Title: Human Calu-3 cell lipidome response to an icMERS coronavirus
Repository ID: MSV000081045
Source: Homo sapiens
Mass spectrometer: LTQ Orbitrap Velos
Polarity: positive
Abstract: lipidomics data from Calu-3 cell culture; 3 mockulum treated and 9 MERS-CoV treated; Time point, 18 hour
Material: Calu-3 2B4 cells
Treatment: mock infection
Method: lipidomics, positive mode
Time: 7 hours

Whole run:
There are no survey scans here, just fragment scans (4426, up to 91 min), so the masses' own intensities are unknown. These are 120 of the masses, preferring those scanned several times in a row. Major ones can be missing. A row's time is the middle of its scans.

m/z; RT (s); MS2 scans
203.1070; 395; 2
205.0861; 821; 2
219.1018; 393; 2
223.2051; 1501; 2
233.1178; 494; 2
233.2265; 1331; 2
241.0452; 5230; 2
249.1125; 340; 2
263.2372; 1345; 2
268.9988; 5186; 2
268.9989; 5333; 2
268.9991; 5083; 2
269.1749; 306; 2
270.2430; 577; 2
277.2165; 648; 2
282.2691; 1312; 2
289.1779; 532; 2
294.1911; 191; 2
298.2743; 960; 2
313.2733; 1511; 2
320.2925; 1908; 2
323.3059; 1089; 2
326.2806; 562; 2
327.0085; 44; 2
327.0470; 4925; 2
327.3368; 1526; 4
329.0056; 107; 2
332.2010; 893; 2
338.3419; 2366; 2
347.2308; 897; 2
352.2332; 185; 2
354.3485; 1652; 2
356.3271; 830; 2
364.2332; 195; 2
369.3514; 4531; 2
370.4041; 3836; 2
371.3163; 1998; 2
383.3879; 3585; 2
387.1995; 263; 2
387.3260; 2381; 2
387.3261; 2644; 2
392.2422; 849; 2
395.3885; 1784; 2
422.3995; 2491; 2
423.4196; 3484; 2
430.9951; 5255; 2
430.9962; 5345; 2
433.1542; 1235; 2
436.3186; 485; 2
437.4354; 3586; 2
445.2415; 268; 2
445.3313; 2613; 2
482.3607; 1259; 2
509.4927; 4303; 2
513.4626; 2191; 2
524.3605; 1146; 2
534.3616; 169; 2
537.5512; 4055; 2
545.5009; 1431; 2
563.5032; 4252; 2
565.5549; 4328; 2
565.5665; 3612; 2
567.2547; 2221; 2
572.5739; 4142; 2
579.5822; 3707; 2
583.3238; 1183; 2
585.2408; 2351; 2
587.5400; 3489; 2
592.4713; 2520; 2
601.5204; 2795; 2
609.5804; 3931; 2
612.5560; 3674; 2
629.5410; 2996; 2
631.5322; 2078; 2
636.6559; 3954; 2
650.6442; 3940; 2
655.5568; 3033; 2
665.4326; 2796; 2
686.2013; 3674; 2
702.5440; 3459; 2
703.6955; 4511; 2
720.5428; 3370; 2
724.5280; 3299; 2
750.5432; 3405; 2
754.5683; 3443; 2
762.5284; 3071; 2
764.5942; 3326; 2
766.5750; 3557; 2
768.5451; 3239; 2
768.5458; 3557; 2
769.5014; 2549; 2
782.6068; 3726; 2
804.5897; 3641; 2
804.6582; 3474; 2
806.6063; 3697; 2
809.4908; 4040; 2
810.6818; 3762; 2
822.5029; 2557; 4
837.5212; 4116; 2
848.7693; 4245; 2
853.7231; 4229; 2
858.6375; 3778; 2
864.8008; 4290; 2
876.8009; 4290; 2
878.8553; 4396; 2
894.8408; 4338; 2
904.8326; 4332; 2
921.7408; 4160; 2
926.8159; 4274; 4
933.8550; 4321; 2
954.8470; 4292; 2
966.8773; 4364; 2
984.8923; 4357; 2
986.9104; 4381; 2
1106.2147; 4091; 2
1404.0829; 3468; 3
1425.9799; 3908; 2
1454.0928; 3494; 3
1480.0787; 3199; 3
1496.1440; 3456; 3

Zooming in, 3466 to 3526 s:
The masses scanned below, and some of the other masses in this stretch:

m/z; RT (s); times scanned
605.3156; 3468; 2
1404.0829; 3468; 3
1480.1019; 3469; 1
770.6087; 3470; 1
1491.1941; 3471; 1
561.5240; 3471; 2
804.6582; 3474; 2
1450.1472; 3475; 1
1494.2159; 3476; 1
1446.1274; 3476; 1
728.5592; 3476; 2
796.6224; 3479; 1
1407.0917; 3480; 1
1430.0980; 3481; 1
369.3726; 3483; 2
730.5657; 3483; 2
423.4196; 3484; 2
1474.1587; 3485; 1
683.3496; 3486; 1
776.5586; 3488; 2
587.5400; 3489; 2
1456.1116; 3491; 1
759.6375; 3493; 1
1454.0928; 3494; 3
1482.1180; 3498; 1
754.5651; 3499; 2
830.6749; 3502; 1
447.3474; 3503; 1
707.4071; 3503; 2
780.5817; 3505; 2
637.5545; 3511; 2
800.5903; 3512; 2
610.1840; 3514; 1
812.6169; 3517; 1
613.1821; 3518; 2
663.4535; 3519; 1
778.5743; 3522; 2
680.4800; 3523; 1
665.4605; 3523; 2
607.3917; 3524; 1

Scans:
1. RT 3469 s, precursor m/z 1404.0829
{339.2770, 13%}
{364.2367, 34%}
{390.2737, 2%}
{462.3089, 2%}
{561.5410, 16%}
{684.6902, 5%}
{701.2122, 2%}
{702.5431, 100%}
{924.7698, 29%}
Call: Tentative composition C78H153N2O14P2+. This ion alone may not settle the call. Much of the strong signal is not assigned to this ion.

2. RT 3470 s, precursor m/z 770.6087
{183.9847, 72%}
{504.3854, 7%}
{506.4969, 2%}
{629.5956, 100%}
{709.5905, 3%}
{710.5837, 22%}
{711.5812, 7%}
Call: Tentative composition C44H85NO7P+. A better scan would help confirm this.

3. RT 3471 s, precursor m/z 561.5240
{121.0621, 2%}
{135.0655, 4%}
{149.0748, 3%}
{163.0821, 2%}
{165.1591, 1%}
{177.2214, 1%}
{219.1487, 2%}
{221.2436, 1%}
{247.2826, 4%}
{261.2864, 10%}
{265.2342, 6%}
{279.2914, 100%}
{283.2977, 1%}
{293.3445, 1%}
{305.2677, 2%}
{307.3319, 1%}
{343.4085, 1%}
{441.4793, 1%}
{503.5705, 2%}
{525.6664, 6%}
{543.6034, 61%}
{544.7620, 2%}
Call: Tentative composition C37H69O3+. A better scan would help confirm this. Much of the strong signal is not assigned to this ion.

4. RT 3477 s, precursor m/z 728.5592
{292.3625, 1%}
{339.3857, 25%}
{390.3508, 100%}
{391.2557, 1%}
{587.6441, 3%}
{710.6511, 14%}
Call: Ion C41H79NO7P+, likely [M+H]+ of C41H78NO7P; structure open. Confidence 0.93. Class: Glycerophospholipids. A better scan would help confirm this.

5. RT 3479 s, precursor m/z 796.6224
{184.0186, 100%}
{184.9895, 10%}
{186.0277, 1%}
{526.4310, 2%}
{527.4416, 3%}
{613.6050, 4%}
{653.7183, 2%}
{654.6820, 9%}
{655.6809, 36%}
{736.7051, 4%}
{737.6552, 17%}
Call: Tentative composition C46H87NO7P+. Much of the strong signal is not assigned to this ion.

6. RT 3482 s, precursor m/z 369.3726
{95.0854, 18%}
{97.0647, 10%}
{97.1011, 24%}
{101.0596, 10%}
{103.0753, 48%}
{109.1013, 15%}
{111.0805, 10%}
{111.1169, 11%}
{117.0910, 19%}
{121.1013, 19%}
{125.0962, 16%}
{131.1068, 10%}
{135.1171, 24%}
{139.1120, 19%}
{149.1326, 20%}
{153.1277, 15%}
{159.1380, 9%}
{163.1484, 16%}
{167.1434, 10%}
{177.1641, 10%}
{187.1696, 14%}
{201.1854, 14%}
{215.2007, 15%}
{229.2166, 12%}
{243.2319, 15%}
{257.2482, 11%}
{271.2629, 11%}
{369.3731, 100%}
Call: Tentative composition C24H49O2+. Confidence 0.89. Class: Fatty Acyls.
Peaks: m/z 95.0854 C7H11+; m/z 97.0647 C6H9O+; m/z 97.1011 C7H13+; m/z 101.0596 C5H9O2+; m/z 103.0753 C5H11O2+; m/z 109.1013 C8H13+; m/z 111.0805 C7H11O+; m/z 111.1169 C8H15+; m/z 117.0910 C6H13O2+; m/z 121.1013 C9H13+; m/z 125.0962 C8H13O+; m/z 131.1068 C7H15O2+; m/z 135.1171 C10H15+; m/z 139.1120 C9H15O+; m/z 149.1326 C11H17+; m/z 153.1277 C10H17O+; m/z 159.1380 C9H19O2+; m/z 163.1484 C12H19+; m/z 167.1434 C11H19O+; m/z 177.1641 C13H21+; m/z 187.1696 C11H23O2+; m/z 201.1854 C12H25O2+; m/z 215.2007 C13H27O2+; m/z 229.2166 C14H29O2+; m/z 243.2319 C15H31O2+; m/z 257.2482 C16H33O2+; m/z 271.2629 C17H35O2+; m/z 369.3731 C24H49O2+ precursor

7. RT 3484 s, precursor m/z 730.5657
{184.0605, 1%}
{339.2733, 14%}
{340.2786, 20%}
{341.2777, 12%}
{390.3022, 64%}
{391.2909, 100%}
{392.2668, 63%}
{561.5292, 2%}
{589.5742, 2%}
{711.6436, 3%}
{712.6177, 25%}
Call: Tentative composition C41H79NO7P+. The selected precursor is its M+2 isotope peak.

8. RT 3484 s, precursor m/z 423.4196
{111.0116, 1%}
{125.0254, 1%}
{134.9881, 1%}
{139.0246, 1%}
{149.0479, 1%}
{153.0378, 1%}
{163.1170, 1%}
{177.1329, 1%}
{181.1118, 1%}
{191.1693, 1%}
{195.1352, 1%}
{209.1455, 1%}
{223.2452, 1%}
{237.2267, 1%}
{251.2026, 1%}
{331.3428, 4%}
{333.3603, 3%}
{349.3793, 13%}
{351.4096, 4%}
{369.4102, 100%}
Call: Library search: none. Tentative formulas, best first: C28H55O2+ 0.33.

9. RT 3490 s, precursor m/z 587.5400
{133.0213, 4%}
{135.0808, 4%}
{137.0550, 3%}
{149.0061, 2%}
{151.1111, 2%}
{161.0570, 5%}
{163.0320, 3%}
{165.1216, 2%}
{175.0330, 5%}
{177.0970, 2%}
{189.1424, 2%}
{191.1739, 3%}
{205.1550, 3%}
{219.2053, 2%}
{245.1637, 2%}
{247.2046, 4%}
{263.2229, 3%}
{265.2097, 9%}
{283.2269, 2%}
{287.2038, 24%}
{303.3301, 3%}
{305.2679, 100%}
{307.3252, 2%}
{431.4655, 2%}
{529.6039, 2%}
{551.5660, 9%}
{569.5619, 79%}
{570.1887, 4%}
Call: Tentative composition C39H71O3+. A better scan would help confirm this. Much of the strong signal is not assigned to this ion.

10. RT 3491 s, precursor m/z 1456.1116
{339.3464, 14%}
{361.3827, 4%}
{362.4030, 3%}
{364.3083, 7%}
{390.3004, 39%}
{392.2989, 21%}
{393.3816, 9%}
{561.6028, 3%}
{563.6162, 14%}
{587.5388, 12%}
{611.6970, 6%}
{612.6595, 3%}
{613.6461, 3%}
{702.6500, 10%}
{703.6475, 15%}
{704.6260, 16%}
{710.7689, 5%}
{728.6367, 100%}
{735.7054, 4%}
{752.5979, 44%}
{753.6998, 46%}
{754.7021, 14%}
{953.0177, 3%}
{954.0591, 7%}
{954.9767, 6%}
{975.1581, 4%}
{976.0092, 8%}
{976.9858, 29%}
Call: Tentative composition C82H157N2O14P2+. This ion alone may not settle the call. Much of the strong signal is not assigned to this ion.

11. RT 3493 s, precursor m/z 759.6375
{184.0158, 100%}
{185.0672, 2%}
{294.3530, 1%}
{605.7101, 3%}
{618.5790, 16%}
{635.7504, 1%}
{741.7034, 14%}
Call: A weak lead: SM 38:1;O2, C43H87N2O6P, [M+H]+. A better scan would help confirm this. Confidence 0.67.
Peaks: m/z 184.0158 C7H7NO3P+

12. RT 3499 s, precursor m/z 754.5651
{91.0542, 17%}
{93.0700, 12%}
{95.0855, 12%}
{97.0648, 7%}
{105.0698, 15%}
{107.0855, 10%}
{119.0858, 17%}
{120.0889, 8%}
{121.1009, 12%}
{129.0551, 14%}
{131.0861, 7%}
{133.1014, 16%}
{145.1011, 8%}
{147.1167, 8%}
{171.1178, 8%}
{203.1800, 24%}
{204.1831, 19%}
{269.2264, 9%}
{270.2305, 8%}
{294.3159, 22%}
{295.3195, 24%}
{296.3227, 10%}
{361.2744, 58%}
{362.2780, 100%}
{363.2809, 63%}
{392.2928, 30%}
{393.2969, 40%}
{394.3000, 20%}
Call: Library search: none. Formula: undetermined. Small ions: 147.1167 C11H15+, 145.1011 C11H13+, 133.1014 C10H13+, 131.0861 C10H11+, 129.0551 C6H9O3+, 121.1009 C9H13+, 119.0858 C9H11+, 107.0855 C8H11+, 105.0698 C8H9+, 97.0648 C6H9O+, 95.0855 C7H11+, 93.0700 C7H9+, 91.0542 C7H7+.

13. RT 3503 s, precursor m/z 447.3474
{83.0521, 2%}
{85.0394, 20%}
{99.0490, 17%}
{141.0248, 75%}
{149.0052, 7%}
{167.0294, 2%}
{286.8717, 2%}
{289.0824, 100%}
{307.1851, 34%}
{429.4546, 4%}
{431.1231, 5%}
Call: Tentative composition C28H47O4+. A better scan would help confirm this. Much of the strong signal is not assigned to this ion.

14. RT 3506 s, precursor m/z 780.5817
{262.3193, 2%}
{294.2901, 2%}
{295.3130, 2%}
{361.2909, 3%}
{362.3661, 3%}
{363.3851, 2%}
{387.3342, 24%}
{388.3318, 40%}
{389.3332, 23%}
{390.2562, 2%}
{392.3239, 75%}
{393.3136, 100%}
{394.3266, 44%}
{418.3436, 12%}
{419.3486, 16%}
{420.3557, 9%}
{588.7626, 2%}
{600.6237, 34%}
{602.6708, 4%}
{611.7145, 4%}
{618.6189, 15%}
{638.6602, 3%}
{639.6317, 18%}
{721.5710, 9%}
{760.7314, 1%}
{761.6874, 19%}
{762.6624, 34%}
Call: Tentative composition C45H81NO7P+. The selected precursor is its M+2 isotope peak.

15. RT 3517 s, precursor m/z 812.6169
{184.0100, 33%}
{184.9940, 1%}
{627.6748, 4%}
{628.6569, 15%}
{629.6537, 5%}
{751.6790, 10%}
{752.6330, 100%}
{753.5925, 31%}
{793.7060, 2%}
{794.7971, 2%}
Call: Probably PC 38:3, C46H86NO8P, as [M+H]+. Confidence 0.72.

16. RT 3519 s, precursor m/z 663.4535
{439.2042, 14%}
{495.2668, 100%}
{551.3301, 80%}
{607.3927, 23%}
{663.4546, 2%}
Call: Likely Tris(2,4-di-tert-butylphenyl)phosphate, CC(C)(C)c1ccc(OP(=O)(Oc2ccc(C(C)(C)C)cc2C(C)(C)C)Oc2ccc(C(C)(C)C)cc2C(C)(C)C)c(C(C)(C)C)c1 or a close isomer (C42H63O4P, [M+H]+). Confidence 0.75. Class: Organic phosphoric acids and derivatives.
Peaks: m/z 439.2042 C26H32O4P+; m/z 495.2668 C30H40O4P+; m/z 551.3301 C34H48O4P+; m/z 607.3927 C38H56O4P+; m/z 663.4546 C42H64O4P+ precursor
Chance of each structure for C42H63O4P [M+H]+: Tris(2,4-di-tert-butylphenyl)phosphate, CC(C)(C)c1ccc(OP(=O)(Oc2ccc(C(C)(C)C)cc2C(C)(C)C)Oc2ccc(C(C)(C)C)cc2C(C)(C)C)c(C(C)(C)C)c1: 0.40; tris(3,5-ditert-butylphenyl) phosphate, CC(C)(C)c1cc(OP(=O)(Oc2cc(C(C)(C)C)cc(C(C)(C)C)c2)Oc2cc(C(C)(C)C)cc(C(C)(C)C)c2)cc(C(C)(C)C)c1: 0.04; none of these: 0.56

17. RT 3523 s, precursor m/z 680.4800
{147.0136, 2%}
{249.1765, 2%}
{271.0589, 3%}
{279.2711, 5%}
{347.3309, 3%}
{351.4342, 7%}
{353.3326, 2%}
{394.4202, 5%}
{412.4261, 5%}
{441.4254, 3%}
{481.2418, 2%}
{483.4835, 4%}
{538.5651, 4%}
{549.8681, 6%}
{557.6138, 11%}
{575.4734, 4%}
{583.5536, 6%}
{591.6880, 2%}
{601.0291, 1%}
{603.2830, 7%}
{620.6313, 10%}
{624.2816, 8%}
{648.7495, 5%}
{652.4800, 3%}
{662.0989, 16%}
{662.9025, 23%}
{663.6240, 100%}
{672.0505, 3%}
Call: Tentative composition C42H67NO4P+. This ion alone may not settle the call. Much of the strong signal is not assigned to this ion.

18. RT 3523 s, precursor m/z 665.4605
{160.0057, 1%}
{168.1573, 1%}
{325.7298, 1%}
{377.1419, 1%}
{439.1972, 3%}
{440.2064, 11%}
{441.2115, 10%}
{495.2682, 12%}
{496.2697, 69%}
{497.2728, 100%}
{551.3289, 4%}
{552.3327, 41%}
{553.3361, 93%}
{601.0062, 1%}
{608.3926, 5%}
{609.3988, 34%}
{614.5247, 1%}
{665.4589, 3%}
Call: Tentative composition C42H64O4P+. The selected precursor is its M+2 isotope peak.

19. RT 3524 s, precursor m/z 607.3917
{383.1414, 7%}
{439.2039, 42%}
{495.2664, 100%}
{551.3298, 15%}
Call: Ion C38H56O4P+, likely [M+H]+ of C38H55O4P; structure open. Confidence 0.88. Class: Organic phosphoric acids and derivatives.
Peaks: m/z 383.1414 C22H24O4P+; m/z 439.2039 C26H32O4P+; m/z 495.2664 C30H40O4P+; m/z 551.3298 C34H48O4P+
Chance of each structure for C38H55O4P [M+H]+: CC(C)(C)c1ccc(OP(=O)(Oc2ccc(C(C)(C)C)cc2C(C)(C)C)Oc2ccc(C(C)(C)C)cc2C(C)(C)C)cc1 (in silico): 0.16; (2-tert-butylphenyl) bis(2,4-ditert-butylphenyl) phosphate, CC(C)(C)c1ccc(OP(=O)(Oc2ccccc2C(C)(C)C)Oc2ccc(C(C)(C)C)cc2C(C)(C)C)c(C(C)(C)C)c1: 0.04; none of these: 0.80

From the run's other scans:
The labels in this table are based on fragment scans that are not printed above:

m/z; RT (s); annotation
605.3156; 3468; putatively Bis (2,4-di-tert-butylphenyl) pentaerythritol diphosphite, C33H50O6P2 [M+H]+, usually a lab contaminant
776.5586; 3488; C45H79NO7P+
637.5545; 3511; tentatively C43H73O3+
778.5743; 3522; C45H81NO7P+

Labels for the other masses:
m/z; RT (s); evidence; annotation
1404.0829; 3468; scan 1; tentatively C78H153N2O14P2+ (the spectrum may be mixed)
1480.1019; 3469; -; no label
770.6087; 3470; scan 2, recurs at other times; tentatively C44H85NO7P+ (perhaps background, or a peak's tail)
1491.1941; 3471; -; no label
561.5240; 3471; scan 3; tentatively C37H69O3+ (the spectrum may be mixed)
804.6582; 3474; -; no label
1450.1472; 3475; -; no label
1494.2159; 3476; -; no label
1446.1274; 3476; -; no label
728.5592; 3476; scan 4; probably C41H78NO7P [M+H]+
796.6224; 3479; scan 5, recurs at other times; tentatively C46H87NO7P+ (the spectrum may be mixed) (perhaps background, or a peak's tail)
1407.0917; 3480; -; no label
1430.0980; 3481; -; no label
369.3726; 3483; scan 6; tentatively C24H49O2+
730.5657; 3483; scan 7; perhaps an isotope peak of C41H79NO7P+
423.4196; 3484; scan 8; no label
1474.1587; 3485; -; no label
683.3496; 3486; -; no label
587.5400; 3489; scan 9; tentatively C39H71O3+ (the spectrum may be mixed)
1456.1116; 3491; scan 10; tentatively C82H157N2O14P2+ (the spectrum may be mixed)
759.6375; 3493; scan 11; tentatively SM 38:1;O2, C43H87N2O6P [M+H]+
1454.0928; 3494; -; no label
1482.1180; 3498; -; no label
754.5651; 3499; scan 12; no label
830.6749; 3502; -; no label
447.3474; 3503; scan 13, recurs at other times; tentatively C28H47O4+ (the spectrum may be mixed) (perhaps background, or a peak's tail)
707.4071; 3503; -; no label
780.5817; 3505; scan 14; perhaps an isotope peak of C45H81NO7P+
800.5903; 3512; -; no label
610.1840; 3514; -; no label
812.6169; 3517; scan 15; likely PC 38:3, C46H86NO8P [M+H]+
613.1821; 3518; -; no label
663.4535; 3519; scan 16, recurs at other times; likely Tris(2,4-di-tert-butylphenyl)phosphate or an isomer, C42H63O4P [M+H]+, usually a lab contaminant (perhaps background, or a peak's tail)
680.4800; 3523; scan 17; tentatively C42H67NO4P+ (the spectrum may be mixed)
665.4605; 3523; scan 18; perhaps an isotope peak of C42H64O4P+
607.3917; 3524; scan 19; probably C38H55O4P [M+H]+